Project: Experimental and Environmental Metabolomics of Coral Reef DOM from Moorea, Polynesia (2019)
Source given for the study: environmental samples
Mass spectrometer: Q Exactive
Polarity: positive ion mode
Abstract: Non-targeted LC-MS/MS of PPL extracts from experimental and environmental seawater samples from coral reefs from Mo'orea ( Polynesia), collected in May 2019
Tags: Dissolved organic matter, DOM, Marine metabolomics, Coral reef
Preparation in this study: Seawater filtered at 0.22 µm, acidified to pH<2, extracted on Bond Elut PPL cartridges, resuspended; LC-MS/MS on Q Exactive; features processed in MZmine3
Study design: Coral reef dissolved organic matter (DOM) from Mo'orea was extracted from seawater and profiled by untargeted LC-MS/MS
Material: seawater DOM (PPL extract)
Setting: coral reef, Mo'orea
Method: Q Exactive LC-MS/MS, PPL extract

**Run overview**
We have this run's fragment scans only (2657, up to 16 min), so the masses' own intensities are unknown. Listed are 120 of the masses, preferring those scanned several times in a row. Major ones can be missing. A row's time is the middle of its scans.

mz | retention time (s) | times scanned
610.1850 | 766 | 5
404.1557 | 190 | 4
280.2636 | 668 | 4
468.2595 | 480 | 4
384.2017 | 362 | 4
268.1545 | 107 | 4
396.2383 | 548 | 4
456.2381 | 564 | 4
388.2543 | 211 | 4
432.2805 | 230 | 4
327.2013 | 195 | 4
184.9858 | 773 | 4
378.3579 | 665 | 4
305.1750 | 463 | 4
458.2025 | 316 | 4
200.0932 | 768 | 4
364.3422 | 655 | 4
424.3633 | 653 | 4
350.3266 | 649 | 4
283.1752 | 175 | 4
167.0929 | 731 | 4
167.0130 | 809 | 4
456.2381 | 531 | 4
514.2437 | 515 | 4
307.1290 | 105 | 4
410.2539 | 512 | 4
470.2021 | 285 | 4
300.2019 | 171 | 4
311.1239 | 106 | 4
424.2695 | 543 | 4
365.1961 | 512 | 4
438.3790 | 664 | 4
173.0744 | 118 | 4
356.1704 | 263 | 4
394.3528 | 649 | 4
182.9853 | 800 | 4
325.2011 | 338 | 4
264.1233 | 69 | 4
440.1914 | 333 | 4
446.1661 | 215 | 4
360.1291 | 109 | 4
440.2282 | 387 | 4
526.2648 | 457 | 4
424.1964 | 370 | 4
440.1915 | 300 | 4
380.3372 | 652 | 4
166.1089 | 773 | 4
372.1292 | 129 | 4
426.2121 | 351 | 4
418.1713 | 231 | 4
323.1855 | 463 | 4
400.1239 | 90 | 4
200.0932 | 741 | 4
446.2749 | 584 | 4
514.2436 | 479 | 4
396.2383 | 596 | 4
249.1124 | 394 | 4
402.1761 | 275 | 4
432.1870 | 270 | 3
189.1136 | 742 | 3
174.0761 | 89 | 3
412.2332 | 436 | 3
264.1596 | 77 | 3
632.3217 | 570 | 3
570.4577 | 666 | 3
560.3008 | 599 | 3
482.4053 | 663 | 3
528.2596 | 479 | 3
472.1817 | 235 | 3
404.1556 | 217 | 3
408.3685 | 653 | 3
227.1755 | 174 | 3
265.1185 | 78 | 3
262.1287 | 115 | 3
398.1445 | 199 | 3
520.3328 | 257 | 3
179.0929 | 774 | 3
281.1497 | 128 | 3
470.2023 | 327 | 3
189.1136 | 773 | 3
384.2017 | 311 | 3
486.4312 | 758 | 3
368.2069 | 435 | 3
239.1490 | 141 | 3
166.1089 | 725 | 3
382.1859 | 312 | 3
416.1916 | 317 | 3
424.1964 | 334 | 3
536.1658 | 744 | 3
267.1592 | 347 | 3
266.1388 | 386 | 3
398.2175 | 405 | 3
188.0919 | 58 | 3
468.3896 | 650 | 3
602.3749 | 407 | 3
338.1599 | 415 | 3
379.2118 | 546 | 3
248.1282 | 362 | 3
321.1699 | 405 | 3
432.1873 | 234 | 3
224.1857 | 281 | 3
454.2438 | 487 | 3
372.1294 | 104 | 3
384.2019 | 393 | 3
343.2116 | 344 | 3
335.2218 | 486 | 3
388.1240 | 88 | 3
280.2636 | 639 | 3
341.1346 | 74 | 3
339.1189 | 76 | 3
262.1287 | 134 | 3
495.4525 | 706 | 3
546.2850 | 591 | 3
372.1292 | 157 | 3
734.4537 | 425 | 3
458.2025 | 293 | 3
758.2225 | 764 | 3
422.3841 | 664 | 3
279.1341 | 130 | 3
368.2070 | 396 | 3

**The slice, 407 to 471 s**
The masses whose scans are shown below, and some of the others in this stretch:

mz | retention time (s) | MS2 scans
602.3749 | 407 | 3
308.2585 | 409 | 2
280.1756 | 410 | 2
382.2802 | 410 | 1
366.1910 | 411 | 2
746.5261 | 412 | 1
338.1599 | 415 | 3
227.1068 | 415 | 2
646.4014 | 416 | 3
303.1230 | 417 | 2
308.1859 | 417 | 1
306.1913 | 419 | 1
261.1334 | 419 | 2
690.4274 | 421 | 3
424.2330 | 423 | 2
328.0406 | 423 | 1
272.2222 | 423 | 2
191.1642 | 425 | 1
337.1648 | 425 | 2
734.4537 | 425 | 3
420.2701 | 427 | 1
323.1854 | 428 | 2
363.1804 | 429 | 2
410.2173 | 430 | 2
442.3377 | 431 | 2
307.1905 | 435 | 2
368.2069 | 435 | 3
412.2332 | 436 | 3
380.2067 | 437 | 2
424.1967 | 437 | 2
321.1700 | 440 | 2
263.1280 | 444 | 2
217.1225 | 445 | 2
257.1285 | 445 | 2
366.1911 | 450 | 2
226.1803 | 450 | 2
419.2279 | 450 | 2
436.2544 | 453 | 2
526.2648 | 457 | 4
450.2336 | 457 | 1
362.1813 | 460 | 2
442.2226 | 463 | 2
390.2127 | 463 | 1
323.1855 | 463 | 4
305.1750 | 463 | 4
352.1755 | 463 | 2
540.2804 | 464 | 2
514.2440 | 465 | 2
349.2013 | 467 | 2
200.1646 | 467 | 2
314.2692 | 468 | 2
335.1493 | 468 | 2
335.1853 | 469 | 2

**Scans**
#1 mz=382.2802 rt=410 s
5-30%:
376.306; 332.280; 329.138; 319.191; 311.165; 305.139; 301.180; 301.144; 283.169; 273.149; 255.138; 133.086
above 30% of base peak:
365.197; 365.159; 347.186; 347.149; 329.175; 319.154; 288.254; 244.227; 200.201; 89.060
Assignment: Ion formula C18H40NO7+; adduct and structure open. This scan alone may not settle the call. Much of the strong signal is not assigned to this ion.

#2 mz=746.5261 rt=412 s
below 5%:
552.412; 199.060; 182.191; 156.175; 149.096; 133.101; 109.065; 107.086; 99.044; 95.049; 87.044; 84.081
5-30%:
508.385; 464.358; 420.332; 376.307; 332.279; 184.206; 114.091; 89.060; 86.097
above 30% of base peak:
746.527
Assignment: Small ions: 156.175 C10H22N+, 149.096 C10H13O+, 133.101 C10H13+, 114.091 C6H12NO+, 109.065 C7H9O+, 107.086 C8H11+, 99.044 C5H7O2+, 95.049 C6H7O+, 89.060 C4H9O2+, 87.044 C4H7O2+, 86.097 C5H12N+, 84.081 C5H10N+. Tentative formulas, best first: C36H76NO14+, score 0.29.

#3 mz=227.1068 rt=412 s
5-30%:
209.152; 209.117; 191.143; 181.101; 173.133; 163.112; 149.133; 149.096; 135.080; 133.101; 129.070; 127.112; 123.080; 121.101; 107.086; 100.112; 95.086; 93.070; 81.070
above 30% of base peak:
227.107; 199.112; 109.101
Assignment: Ion formula C15H15O2+; adduct and structure open.

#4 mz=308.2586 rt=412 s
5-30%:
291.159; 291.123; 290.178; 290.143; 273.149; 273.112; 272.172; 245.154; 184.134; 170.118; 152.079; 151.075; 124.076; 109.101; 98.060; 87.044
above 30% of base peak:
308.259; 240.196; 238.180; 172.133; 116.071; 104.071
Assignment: Tentative composition C19H34NO2+. (p = 0.80).
Annotated peaks:
308.259 = C19H34NO2+ precursor
240.196 = C14H26NO2+ (loss of C5H8)
238.180 = C14H24NO2+ (loss of C5H10)
184.134 = C10H18NO2+
172.133 = C9H18NO2+
170.118 = C9H16NO2+
151.075 = C9H11O2+
124.076 = C7H10NO+
116.071 = C5H10NO2+
109.101 = C8H13+
104.071 = C4H10NO2+
98.060 = C5H8NO+
87.044 = C4H7O2+

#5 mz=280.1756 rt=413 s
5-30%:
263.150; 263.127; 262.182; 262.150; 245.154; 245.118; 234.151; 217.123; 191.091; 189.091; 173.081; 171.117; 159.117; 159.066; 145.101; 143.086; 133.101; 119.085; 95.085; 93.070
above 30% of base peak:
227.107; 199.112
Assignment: Ion formula C12H26NO6+; adduct and structure open. This scan alone may not settle the call. Much of the strong signal is not assigned to this ion.

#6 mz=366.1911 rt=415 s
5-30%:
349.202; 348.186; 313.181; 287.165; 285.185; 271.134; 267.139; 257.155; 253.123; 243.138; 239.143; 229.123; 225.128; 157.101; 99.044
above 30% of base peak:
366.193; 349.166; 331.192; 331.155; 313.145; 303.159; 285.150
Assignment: Ion C19H28NO6+, likely [M+NH4]+ of C19H24O6; structure open. (p = 0.97).
Annotated peaks:
366.193 = C19H28NO6+ precursor
331.155 = C19H23O5+ (loss of H2O + NH3)
303.159 = C18H23O4+ (loss of CH5NO2)
287.165 = C18H23O3+ (loss of CH5NO3)
285.150 = C18H21O3+
271.134 = C17H19O3+
267.139 = C18H19O2+
257.155 = C17H21O2+
253.123 = C17H17O2+
243.138 = C16H19O2+
239.143 = C17H19O+
229.123 = C15H17O2+
225.128 = C16H17O+
157.101 = C12H13+
99.044 = C5H7O2+

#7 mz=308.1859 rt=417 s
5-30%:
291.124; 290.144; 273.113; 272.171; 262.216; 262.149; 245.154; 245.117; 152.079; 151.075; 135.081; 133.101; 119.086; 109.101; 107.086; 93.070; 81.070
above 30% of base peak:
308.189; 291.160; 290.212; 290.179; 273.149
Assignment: Ion C17H26NO4+, likely [M+NH4]+ of C17H22O4; structure open. (p = 0.91).
Annotated peaks:
308.189 = C17H26NO4+ precursor
291.160 = C17H23O4+ (loss of NH3)
273.149 = C17H21O3+ (loss of H2O + NH3)
245.154 = C16H21O2+ (loss of CH5NO2)
245.117 = C15H17O3+
151.075 = C9H11O2+
135.081 = C9H11O+
133.101 = C10H13+
119.086 = C9H11+
109.101 = C8H13+
107.086 = C8H11+
93.070 = C7H9+
81.070 = C6H9+

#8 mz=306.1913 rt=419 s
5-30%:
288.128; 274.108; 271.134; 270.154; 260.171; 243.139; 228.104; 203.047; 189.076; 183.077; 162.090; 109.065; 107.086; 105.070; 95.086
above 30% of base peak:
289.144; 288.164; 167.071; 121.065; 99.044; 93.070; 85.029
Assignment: Tentative composition C14H28NO6+. (p = 0.53).
Annotated peaks:
189.076 = C8H13O5+
167.071 = C9H11O3+
121.065 = C8H9O+
109.065 = C7H9O+
107.086 = C8H11+
105.070 = C8H9+
99.044 = C5H7O2+
95.086 = C7H11+
93.070 = C7H9+
85.029 = C4H5O2+

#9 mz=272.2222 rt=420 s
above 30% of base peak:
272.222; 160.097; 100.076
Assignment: Ion C15H30NO3+, likely [M+H]+ of C15H29NO3; structure open. (p = 0.96).
Annotated peaks:
272.222 = C15H30NO3+ precursor
160.097 = C7H14NO3+
100.076 = C5H10NO+

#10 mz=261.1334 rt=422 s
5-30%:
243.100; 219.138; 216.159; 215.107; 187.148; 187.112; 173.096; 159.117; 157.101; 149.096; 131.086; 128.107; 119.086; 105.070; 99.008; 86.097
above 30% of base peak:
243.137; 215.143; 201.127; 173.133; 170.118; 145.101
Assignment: Small ions: 170.118 C9H16NO2+, 128.107 C7H14NO+, 99.008 C4H3O3+, 86.097 C5H12N+.

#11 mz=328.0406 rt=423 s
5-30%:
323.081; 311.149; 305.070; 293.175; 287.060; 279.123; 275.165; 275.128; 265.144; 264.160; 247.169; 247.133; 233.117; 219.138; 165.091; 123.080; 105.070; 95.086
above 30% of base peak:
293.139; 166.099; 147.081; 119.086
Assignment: Small ions: 123.080 C8H11O+, 119.086 C9H11+, 105.070 C8H9+, 95.086 C7H11+. Tentative formulas, best first: C14H15ClNO4S+, score 0.19.

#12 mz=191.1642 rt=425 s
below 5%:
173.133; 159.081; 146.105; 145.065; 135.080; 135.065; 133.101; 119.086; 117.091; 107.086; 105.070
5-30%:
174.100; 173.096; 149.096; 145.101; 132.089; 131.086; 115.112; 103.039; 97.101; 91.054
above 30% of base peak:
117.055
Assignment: Ion formula C10H23O3+; adduct and structure open. This scan alone may not settle the call. Much of the strong signal is not assigned to this ion.

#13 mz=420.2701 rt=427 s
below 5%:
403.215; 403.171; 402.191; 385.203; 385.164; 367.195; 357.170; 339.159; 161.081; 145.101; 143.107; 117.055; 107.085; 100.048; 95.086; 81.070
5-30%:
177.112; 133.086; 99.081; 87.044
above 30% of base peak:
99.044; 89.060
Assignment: Small ions: 133.086 C6H13O3+, 99.081 C6H11O+, 99.044 C5H7O2+, 89.060 C4H9O2+, 87.044 C4H7O2+.

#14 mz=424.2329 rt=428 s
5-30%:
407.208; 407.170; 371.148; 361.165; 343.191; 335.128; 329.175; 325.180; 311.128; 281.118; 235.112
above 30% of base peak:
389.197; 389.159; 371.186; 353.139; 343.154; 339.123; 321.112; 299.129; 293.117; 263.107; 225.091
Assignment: Ion C22H34NO7+, likely [M+NH4]+ of C22H30O7; structure open. This scan alone may not settle the call. (p = 0.91).
Annotated peaks:
389.197 = C22H29O6+ (loss of H2O + NH3)
371.186 = C22H27O5+ (loss of 2 H2O + NH3)
361.165 = C20H25O6+
343.191 = C21H27O4+
343.154 = C20H23O5+
329.175 = C20H25O4+
325.180 = C21H25O3+
311.128 = C19H19O4+
293.117 = C19H17O3+
225.091 = C15H13O2+

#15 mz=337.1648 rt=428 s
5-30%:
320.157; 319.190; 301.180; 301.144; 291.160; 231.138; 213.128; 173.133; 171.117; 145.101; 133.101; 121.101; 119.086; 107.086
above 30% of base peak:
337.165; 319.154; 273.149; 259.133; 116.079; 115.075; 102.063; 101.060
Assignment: Ion C18H25O6+, likely [M+H]+ of C18H24O6; structure open. This scan alone may not settle the call. (p = 0.85).
Annotated peaks:
337.165 = C18H25O6+ precursor
319.154 = C18H23O5+ (loss of H2O)
301.144 = C18H21O4+ (loss of 2 H2O)
291.160 = C17H23O4+ (loss of CH2O2)
273.149 = C17H21O3+ (loss of CH2O2 + H2O)
259.133 = C16H19O3+ (loss of C2H6O3)
231.138 = C15H19O2+
213.128 = C15H17O+
173.133 = C13H17+
171.117 = C13H15+
145.101 = C11H13+
133.101 = C10H13+
121.101 = C9H13+
119.086 = C9H11+
115.075 = C6H11O2+
107.086 = C8H11+
101.060 = C5H9O2+
Candidates for C18H24O6 [M+H]+, with the chance of each:
CC1(C(=O)O)C(O)CCC2(C=O)C3CCC4(O)CC3(CC4=O)CC21, p=6%
CC(O)C1OC(=O)CC2C3(C)CCCC4(C)C(=O)OC(C43)C3OC132 (in silico), p=4%
not listed, p=90%

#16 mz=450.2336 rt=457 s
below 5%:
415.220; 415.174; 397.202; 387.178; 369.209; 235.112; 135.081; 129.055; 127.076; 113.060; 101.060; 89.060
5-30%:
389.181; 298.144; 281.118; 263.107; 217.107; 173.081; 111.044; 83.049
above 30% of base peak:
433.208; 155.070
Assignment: [M+NH4]+ of C20H32O10; a weak lead is 1,4,7,14,17,20-hexaoxacyclohexacosane-8,13,21,26-tetrone, O=C1CCCCC(=O)OCCOCCOC(=O)CCCCC(=O)OCCOCCO1 or something close to it. (p = 0.51).
Annotated peaks:
433.208 = C20H33O10+ (loss of NH3)
389.181 = C18H29O9+ (loss of C2H7NO)
217.107 = C10H17O5+
173.081 = C8H13O4+
155.070 = C8H11O3+
127.076 = C7H11O2+
111.044 = C6H7O2+
83.049 = C5H7O+
Candidates for C20H32O10 [M+NH4]+, with the chance of each:
1,4,7,14,17,20-hexaoxacyclohexacosane-8,13,21,26-tetrone, O=C1CCCCC(=O)OCCOCCOC(=O)CCCCC(=O)OCCOCCO1, p=33%
not listed, p=67%

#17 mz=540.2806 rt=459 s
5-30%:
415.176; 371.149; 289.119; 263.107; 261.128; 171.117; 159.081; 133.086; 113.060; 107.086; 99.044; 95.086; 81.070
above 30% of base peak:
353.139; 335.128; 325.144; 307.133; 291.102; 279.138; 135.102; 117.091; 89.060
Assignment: Tentative composition C27H42NO10+. Much of the strong signal is not assigned to this ion.

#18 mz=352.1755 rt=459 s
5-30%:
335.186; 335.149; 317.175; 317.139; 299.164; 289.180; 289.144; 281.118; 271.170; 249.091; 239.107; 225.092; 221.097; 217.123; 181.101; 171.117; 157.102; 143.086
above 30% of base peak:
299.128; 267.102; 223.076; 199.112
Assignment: Ion C18H26NO6+, likely [M+NH4]+ of C18H22O6; structure open. (p = 0.87).
Annotated peaks:
335.149 = C18H23O6+ (loss of NH3)
317.139 = C18H21O5+ (loss of H2O + NH3)
299.128 = C18H19O4+ (loss of 2 H2O + NH3)
289.144 = C17H21O4+ (loss of CH5NO2)
281.118 = C18H17O3+
267.102 = C17H15O3+
249.091 = C17H13O2+
239.107 = C16H15O2+
225.092 = C15H13O2+
223.076 = C15H11O2+
221.097 = C16H13O+
217.123 = C14H17O2+
199.112 = C14H15O+
181.101 = C14H13+
171.117 = C13H15+
157.102 = C12H13+
143.086 = C11H11+

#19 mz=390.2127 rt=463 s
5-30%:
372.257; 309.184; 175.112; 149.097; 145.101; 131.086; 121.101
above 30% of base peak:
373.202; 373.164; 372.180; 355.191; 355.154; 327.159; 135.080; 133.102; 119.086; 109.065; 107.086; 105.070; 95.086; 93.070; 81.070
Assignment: Ion formula C18H32NO8+; adduct and structure open. This scan alone may not settle the call. (p = 0.95).
Annotated peaks:
175.112 = C12H15O+
149.097 = C10H13O+
145.101 = C11H13+
135.080 = C9H11O+
133.102 = C10H13+
131.086 = C10H11+
121.101 = C9H13+
119.086 = C9H11+
109.065 = C7H9O+
107.086 = C8H11+
105.070 = C8H9+
95.086 = C7H11+
93.070 = C7H9+
81.070 = C6H9+

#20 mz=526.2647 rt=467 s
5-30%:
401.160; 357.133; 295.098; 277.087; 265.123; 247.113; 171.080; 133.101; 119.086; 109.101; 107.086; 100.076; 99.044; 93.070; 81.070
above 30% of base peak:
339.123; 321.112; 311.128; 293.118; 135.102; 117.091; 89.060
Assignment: Ion C26H40NO10+, likely [M+NH4]+ of C26H36O10; structure open. (p = 0.87).
Annotated peaks:
277.087 = C18H13O3+
265.123 = C18H17O2+
247.113 = C18H15O+
171.080 = C12H11O+
135.102 = C6H15O3+
133.101 = C10H13+
119.086 = C9H11+
117.091 = C6H13O2+
109.101 = C8H13+
107.086 = C8H11+
99.044 = C5H7O2+
93.070 = C7H9+
89.060 = C4H9O2+
81.070 = C6H9+

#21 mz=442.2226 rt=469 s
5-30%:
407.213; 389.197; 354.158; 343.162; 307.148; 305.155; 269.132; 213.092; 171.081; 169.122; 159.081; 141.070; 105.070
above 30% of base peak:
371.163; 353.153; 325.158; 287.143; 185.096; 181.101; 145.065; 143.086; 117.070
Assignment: Ion C25H32NO6+, likely [M+NH4]+ of C25H28O6; structure open. (p = 0.86).
Annotated peaks:
389.197 = C22H29O6+ (loss of C3H3N)
353.153 = C25H21O2+
325.158 = C24H21O+
307.148 = C24H19+
213.092 = C14H13O2+
185.096 = C13H13O+
181.101 = C14H13+
171.081 = C12H11O+
169.122 = C10H17O2+
159.081 = C11H11O+
145.065 = C10H9O+
143.086 = C11H11+
141.070 = C11H9+
117.070 = C9H9+
105.070 = C8H9+

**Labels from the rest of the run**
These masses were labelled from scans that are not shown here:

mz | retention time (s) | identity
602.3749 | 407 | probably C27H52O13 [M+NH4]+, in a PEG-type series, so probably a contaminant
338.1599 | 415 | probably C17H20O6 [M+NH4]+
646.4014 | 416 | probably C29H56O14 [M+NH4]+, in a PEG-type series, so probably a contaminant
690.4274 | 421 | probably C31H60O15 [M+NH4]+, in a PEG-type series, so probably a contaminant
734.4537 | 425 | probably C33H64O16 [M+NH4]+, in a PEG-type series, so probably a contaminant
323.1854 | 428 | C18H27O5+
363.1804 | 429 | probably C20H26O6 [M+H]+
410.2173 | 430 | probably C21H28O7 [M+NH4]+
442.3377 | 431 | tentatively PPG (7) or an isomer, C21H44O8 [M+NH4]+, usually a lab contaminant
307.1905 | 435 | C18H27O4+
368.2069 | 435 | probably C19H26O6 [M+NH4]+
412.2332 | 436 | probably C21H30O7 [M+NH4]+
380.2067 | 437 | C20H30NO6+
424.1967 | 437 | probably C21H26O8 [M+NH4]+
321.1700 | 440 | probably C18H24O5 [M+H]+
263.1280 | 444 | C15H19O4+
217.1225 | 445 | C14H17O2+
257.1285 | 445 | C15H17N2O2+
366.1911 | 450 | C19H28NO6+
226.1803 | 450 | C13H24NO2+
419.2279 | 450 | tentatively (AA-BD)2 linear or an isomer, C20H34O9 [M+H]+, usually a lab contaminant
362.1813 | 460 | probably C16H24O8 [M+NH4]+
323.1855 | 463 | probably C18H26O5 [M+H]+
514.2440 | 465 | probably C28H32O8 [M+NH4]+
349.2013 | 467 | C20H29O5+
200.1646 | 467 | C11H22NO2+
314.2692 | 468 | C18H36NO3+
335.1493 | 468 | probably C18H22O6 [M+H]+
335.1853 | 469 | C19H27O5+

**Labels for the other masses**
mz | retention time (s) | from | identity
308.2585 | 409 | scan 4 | tentatively C19H34NO2+
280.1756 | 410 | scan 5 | probably C12H26NO6+ (the spectrum may be mixed)
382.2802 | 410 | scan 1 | probably C18H40NO7+ (the spectrum may be mixed)
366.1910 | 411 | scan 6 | probably C19H24O6 [M+NH4]+
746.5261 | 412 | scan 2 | unlabelled
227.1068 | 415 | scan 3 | probably C15H15O2+
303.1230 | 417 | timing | probably [M+H-H2O]+ of the molecule that gives 338.1599 (C17H20O6)
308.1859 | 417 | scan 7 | probably C17H22O4 [M+NH4]+
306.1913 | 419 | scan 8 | tentatively C14H28NO6+
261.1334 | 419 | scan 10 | unlabelled
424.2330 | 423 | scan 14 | probably C22H30O7 [M+NH4]+
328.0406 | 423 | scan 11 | unlabelled
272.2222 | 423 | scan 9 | probably C15H29NO3 [M+H]+
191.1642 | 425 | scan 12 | probably C10H23O3+ (the spectrum may be mixed)
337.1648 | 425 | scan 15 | probably C18H24O6 [M+H]+
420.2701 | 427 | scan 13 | unlabelled
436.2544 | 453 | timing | probably [M+NH4]+ of the molecule that gives 419.2279 (tentatively (AA-BD)2 linear or an isomer), usually a lab contaminant
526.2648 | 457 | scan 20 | probably C26H36O10 [M+NH4]+
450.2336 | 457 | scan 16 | tentatively 1,4,7,14,17,20-hexaoxacyclohexacosane-8,13,21,26-tetrone or an isomer, C20H32O10 [M+NH4]+, usually a lab contaminant
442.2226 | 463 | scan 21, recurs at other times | probably C25H28O6 [M+NH4]+ (perhaps background, or a peak's tail)
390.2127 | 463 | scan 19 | probably C18H32NO8+
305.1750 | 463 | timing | probably [M+H-H2O]+ of the molecule that gives 323.1855 (C18H26O5)
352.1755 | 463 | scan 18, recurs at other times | probably C18H22O6 [M+NH4]+ (perhaps background, or a peak's tail)
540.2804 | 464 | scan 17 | tentatively C27H42NO10+ (the spectrum may be mixed)

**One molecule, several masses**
- At 415 s, 2 masses probably come from one molecule, C17H20O6: 338.1599 [M+NH4]+ and 303.1230 [M+H-H2O]+.
- At 450 s, 2 masses probably come from one molecule, tentatively (AA-BD)2 linear or an isomer (C20H34O9), usually a lab contaminant: 419.2279 [M+H]+ and 436.2544 [M+NH4]+.
- At 463 s, 2 masses probably come from one molecule, C18H26O5: 323.1855 [M+H]+ and 305.1750 [M+H-H2O]+.